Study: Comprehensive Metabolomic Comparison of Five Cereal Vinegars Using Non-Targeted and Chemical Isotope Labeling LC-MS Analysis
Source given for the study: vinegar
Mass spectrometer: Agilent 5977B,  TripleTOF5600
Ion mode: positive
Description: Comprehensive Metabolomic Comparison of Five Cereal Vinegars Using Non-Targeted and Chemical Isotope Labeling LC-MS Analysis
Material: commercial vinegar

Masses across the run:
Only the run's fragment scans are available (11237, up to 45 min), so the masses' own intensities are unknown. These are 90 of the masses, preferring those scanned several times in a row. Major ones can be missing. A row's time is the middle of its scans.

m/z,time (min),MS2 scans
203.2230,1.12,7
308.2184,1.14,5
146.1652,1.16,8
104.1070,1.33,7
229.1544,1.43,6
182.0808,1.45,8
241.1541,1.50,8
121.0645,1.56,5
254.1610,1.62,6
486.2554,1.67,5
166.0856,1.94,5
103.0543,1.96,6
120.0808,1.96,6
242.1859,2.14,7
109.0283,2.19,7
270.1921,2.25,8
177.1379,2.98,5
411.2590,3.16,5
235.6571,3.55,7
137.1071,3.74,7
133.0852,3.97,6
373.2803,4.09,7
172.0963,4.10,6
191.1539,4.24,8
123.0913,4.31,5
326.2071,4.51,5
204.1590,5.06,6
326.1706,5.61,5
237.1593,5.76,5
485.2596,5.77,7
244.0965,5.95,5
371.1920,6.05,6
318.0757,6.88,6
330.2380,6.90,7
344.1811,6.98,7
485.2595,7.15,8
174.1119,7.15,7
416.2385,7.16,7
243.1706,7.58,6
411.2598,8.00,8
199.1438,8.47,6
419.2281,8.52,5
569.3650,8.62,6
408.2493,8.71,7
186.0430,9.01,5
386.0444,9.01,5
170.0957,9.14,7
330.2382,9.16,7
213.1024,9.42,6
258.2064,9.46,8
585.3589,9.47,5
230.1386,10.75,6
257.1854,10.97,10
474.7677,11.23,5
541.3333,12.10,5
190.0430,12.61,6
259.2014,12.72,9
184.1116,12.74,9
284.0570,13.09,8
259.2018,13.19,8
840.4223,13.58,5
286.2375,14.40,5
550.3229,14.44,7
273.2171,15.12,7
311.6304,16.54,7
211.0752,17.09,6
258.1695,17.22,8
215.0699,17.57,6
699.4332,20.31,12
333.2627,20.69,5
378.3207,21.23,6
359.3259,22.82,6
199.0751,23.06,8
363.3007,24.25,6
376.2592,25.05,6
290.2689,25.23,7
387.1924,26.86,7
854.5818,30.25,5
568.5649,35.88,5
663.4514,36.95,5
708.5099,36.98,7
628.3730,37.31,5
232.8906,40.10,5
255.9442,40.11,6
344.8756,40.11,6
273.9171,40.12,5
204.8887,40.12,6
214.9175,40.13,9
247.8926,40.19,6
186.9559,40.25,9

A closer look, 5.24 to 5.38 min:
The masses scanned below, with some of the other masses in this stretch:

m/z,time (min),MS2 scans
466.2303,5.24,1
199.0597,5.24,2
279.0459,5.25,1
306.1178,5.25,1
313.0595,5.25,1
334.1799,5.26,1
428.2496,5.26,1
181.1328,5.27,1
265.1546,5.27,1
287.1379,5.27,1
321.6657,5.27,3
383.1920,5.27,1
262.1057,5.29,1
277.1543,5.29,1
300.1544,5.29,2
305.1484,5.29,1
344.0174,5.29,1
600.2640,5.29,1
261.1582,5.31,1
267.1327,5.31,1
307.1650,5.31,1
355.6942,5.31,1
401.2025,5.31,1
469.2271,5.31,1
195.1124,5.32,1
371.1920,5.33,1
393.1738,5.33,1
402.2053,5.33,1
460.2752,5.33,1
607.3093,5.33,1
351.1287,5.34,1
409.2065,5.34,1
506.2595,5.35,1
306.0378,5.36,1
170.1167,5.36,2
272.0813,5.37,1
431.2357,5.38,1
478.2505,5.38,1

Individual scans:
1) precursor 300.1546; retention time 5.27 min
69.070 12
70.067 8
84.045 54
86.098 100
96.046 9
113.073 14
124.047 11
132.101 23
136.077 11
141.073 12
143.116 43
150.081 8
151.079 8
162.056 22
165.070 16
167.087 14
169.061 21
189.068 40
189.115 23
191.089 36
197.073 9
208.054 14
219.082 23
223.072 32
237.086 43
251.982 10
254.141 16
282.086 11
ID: Tentative composition C13H22N3O5+.

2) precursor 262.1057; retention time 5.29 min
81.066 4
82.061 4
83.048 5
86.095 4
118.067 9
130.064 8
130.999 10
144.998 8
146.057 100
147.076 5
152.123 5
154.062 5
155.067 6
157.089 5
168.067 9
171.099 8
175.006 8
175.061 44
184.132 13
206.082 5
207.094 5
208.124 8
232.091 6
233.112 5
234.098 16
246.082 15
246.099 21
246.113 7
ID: Small ions: 168.067 C8H10NO3+. No confident formula. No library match.

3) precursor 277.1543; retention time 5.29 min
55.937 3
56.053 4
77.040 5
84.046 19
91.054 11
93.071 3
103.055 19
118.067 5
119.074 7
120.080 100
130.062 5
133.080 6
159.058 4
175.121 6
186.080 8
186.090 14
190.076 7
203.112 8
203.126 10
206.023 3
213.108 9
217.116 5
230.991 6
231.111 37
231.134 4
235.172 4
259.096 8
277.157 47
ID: Tentative composition C15H21N2O3+. A better scan would help confirm this.

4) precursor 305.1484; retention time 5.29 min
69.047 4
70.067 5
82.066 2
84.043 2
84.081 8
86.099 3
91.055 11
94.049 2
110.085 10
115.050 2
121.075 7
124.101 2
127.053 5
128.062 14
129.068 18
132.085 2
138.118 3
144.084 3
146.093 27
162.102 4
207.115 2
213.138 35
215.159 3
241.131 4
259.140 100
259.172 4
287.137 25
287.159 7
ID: Tentative composition C16H21N2O4+.

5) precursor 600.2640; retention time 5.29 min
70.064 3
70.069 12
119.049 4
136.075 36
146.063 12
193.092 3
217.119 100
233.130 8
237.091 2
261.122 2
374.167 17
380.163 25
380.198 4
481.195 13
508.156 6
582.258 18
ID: Likely Gluten exorphin A5, CC(O)C(NC(=O)C1CCCN1C(=O)C(Cc1ccc(O)cc1)NC(=O)C(Cc1ccc(O)cc1)NC(=O)CN)C(=O)O or a close isomer (C29H37N5O9, [M+H]+).
Peaks: m/z 119.049 C8H7O+; m/z 136.075 C6H8N4+•; m/z 217.119 C9H17N2O4+; m/z 233.130 C13H17N2O2+; m/z 582.258 C29H36N5O8+ loss of H2O

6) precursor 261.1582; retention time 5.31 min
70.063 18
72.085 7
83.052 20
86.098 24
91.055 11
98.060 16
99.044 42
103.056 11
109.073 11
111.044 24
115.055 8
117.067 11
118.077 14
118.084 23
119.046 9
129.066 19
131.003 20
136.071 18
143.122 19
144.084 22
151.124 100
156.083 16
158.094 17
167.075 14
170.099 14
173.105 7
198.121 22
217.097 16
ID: Small ions: 151.124 C9H15N2+, 115.055 C9H7+, 91.055 C7H7+, 86.098 C5H12N+. No confident formula. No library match.

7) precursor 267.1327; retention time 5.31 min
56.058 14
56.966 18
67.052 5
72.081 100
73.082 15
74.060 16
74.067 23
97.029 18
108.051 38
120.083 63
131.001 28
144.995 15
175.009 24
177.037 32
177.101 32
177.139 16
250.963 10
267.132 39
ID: Tentative composition C13H19N2O4+. This spectrum alone may not be enough to confirm it.

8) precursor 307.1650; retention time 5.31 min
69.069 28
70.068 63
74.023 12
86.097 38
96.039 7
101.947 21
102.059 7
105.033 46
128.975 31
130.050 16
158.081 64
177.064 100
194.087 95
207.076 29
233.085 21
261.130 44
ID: Small ions: 130.050 C5H8NO3+, 86.097 C5H12N+, 69.069 C5H9+. No confident formula. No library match.

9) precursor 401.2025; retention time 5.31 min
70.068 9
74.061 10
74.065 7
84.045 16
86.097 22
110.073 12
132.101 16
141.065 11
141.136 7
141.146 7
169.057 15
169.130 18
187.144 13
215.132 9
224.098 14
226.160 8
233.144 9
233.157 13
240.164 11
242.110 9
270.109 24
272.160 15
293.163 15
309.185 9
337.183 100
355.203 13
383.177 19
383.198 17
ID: C17H29N4O7+; most likely C17H28N4O7 as [M+H]+. No structure assigned. A better scan would help confirm this.
Peaks: m/z 74.061 C3H8NO+; m/z 84.045 C4H6NO+; m/z 86.097 C5H12N+; m/z 187.144 C9H19N2O2+; m/z 226.160 C16H20N+; m/z 270.109 C11H16N3O5+; m/z 272.160 C12H22N3O4+

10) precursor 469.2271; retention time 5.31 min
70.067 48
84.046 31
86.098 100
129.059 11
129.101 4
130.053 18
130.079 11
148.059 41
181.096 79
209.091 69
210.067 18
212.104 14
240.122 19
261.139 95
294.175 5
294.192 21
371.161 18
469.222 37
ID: C21H33N4O8+; most likely C21H32N4O8 as [M+H]+. No structure assigned. Class: Polypeptides.
Structure candidates for C21H32N4O8 [M+H]+, most likely first: CC(C)CC(NC(=O)C1CCCN1C(=O)C1CCC(=O)N1)C(=O)NC(CCC(=O)O)C(=O)O (in silico), p=8%; CCC(C)C(NC(=O)C1CCCN1C(=O)C1CCC(=O)N1)C(=O)NC(CCC(=O)O)C(=O)O (in silico), p=3%; something else, p=89%
Peaks: m/z 86.098 C5H12N+; m/z 130.053 C8H6N2+•; m/z 209.091 C10H13N2O3+; m/z 210.067 C12H8N3O+; m/z 212.104 C9H14N3O3+; m/z 240.122 C12H18NO4+; m/z 261.139 C18H17N2+; m/z 294.192 C13H28NO6+; m/z 371.161 C20H23N2O5+

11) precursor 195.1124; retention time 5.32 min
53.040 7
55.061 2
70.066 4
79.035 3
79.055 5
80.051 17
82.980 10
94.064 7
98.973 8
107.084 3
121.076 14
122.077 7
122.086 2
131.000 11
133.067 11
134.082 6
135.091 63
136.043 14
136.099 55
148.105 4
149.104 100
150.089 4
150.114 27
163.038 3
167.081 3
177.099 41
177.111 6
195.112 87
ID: Composition C10H15N2O2+; not identified further. A better scan would help confirm this.

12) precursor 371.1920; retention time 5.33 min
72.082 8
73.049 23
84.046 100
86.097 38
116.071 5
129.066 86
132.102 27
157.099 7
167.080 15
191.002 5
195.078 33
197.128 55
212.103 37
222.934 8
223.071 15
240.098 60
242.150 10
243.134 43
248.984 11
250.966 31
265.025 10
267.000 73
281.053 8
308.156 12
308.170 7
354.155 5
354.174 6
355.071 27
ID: C16H27N4O6+; most likely C16H26N4O6 as [M+H]+. No structure assigned.
Structure candidates for C16H26N4O6 [M+H]+, most likely first: CC(C)CC(NC(=O)C(CCC(N)=O)NC(=O)C1CCC(=O)N1)C(=O)O (in silico), p=9%; CCC(C)C(NC(=O)C(CCC(N)=O)NC(=O)C1CCC(=O)N1)C(=O)O (in silico), p=3%; something else, p=88%
Peaks: m/z 86.097 C5H12N+; m/z 116.071 C5H10NO2+; m/z 129.066 C5H9N2O2+; m/z 132.102 C6H14NO2+; m/z 195.078 C9H11N2O3+; m/z 197.128 C10H17N2O2+; m/z 212.103 C9H14N3O3+; m/z 223.071 C10H11N2O4+; m/z 240.098 C10H14N3O4+; m/z 242.150 C11H20N3O3+; m/z 243.134 C11H19N2O4+

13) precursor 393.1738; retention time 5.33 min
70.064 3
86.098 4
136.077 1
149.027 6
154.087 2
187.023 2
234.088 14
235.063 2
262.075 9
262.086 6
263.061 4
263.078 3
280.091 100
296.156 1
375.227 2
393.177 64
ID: Elutes with scan 12, and together they fit one molecule, C16H26N4O6, as [M+H]+ there and [M+Na]+ here. That would make the ion C16H26N4NaO6+.
Structure candidates for C16H26N4O6 [M+Na]+, most likely first: CCC(C)C(NC(=O)C(CCC(N)=O)NC(=O)C1CCC(=O)N1)C(=O)O (in silico), p=7%; CC(C)CC(NC(=O)C(CCC(N)=O)NC(=O)C1CCC(=O)N1)C(=O)O (in silico), p=3%; something else, p=90%
Peaks: m/z 280.091 C10H15N3NaO5+; m/z 393.177 C16H26N4NaO6+ precursor

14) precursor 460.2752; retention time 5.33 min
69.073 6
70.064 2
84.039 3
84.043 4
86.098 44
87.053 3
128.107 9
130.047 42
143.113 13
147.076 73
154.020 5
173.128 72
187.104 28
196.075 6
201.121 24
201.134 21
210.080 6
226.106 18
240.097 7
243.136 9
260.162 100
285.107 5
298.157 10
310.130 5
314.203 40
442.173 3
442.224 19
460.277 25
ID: C20H38N5O7+; most likely C20H37N5O7 as [M+H]+. No structure assigned.
Peaks: m/z 128.107 C7H14NO+; m/z 201.134 C8H17N4O2+; m/z 314.203 C10H28N5O6+; m/z 460.277 C20H38N5O7+ precursor

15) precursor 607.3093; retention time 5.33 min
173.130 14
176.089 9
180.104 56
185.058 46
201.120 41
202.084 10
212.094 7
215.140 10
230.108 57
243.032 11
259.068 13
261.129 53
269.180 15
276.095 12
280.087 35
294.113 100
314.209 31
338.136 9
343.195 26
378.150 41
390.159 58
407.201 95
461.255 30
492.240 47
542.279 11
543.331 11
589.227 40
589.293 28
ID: Precursor loses C6H10O4 to 461.255. No confident formula. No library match.

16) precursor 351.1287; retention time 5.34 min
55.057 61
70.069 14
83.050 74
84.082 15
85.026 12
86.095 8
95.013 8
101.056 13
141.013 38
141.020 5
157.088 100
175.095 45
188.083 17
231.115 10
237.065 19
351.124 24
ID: Small ions: 95.013 C5H3O2+, 83.050 C5H7O+. No confident formula. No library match.

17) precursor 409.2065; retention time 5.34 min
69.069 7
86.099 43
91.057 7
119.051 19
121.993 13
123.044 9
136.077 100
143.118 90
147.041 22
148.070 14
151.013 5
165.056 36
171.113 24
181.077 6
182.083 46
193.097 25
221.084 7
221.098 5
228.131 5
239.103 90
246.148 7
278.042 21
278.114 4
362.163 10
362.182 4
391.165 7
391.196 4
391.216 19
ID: C19H29N4O6+; most likely C19H28N4O6 as [M+H]+. No structure assigned. Class: Polypeptides.
Peaks: m/z 123.044 C7H7O2+; m/z 136.077 C8H10NO+; m/z 143.118 C7H15N2O+; m/z 147.041 C4H7N2O4+; m/z 171.113 C8H15N2O2+; m/z 181.077 C12H9N2+; m/z 182.083 C9H12NO3+; m/z 193.097 C10H13N2O2+; m/z 239.103 C11H15N2O4+; m/z 391.196 C19H27N4O5+ loss of H2O

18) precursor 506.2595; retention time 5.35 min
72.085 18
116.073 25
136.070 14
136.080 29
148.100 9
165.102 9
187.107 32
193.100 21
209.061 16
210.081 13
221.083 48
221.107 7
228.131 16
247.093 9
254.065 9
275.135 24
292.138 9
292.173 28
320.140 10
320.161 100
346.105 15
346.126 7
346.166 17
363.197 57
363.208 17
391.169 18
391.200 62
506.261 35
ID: Tentative composition C24H36N5O7+.
Structure candidates for C24H35N5O7 [M+H]+, most likely first: CC(C)C(NC(=O)C(CCC(N)=O)NC(=O)C(N)Cc1ccc(O)cc1)C(=O)N1CCCC1C(=O)O, p=6%; CC(NC(=O)C(Cc1ccc(O)cc1)NC(=O)CNC(=O)C(N)C(C)C)C(=O)N1CCCC1C(=O)O (in silico), p=5%; CCC(C)C(NC(N)=O)C(=O)NC(Cc1ccc(O)cc1)C(=O)NC(C)C(=O)N1CCCC1C(=O)O (in silico), p=3%; something else, p=86%
Peaks: m/z 165.102 C9H13N2O+; m/z 187.107 C8H15N2O3+; m/z 209.061 C14H9O2+; m/z 221.083 C13H9N4+; m/z 221.107 C15H13N2+; m/z 228.131 C5H18N5O5+; m/z 247.093 C9H15N2O6+; m/z 254.065 C11H12NO6+; m/z 275.135 C10H19N4O5+; m/z 292.138 C12H22NO7+; m/z 320.161 C16H22N3O4+; m/z 346.105 C16H16N3O6+; m/z 346.166 C19H24NO5+; m/z 363.197 C22H25N3O2+•; m/z 363.208 C23H27N2O2+; m/z 391.200 C19H27N4O5+; m/z 506.261 C24H36N5O7+ precursor

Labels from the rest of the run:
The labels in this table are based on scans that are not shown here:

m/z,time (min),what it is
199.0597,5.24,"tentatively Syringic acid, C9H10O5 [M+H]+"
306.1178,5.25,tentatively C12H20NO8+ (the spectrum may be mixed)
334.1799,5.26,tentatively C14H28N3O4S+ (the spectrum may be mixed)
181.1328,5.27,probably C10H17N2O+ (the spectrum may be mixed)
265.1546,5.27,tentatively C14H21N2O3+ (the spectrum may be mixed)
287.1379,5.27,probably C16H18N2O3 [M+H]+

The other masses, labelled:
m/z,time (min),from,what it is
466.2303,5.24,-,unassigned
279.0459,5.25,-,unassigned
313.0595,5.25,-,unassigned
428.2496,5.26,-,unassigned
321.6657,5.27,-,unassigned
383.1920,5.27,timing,probably [M+H-H2O]+ of the molecule that gives 401.2025 (C17H28N4O7)
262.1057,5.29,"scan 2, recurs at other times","unassigned (perhaps background, or a peak's tail)"
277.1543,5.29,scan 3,tentatively C15H21N2O3+
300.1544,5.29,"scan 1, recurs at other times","tentatively C13H22N3O5+ (perhaps background, or a peak's tail)"
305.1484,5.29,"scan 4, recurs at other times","tentatively C16H21N2O4+ (perhaps background, or a peak's tail)"
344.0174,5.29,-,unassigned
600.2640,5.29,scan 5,"likely Gluten exorphin A5 or an isomer, C29H37N5O9 [M+H]+"
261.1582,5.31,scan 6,unassigned
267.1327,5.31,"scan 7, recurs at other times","tentatively C13H19N2O4+ (perhaps background, or a peak's tail)"
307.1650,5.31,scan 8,unassigned
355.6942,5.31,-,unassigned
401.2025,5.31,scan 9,probably C17H28N4O7 [M+H]+
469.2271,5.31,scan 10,probably C21H32N4O8 [M+H]+
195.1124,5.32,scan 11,probably C10H15N2O2+
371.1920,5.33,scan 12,probably C16H26N4O6 [M+H]+
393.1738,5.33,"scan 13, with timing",probably [M+Na]+ of the molecule that gives 371.1920 (C16H26N4O6)
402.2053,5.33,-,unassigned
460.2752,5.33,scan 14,probably C20H37N5O7 [M+H]+
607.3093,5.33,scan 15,unassigned
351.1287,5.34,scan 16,unassigned
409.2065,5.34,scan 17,probably C19H28N4O6 [M+H]+
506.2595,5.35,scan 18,tentatively C24H36N5O7+
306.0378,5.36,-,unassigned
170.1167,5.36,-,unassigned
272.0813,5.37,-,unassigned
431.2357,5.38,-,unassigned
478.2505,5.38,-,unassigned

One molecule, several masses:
- At 5.31 min, 2 masses probably come from one molecule, C17H28N4O7: 401.2025 [M+H]+ and 383.1920 [M+H-H2O]+.
- At 5.33 min, 2 masses probably come from one molecule, C16H26N4O6: 371.1920 [M+H]+ and 393.1738 [M+Na]+.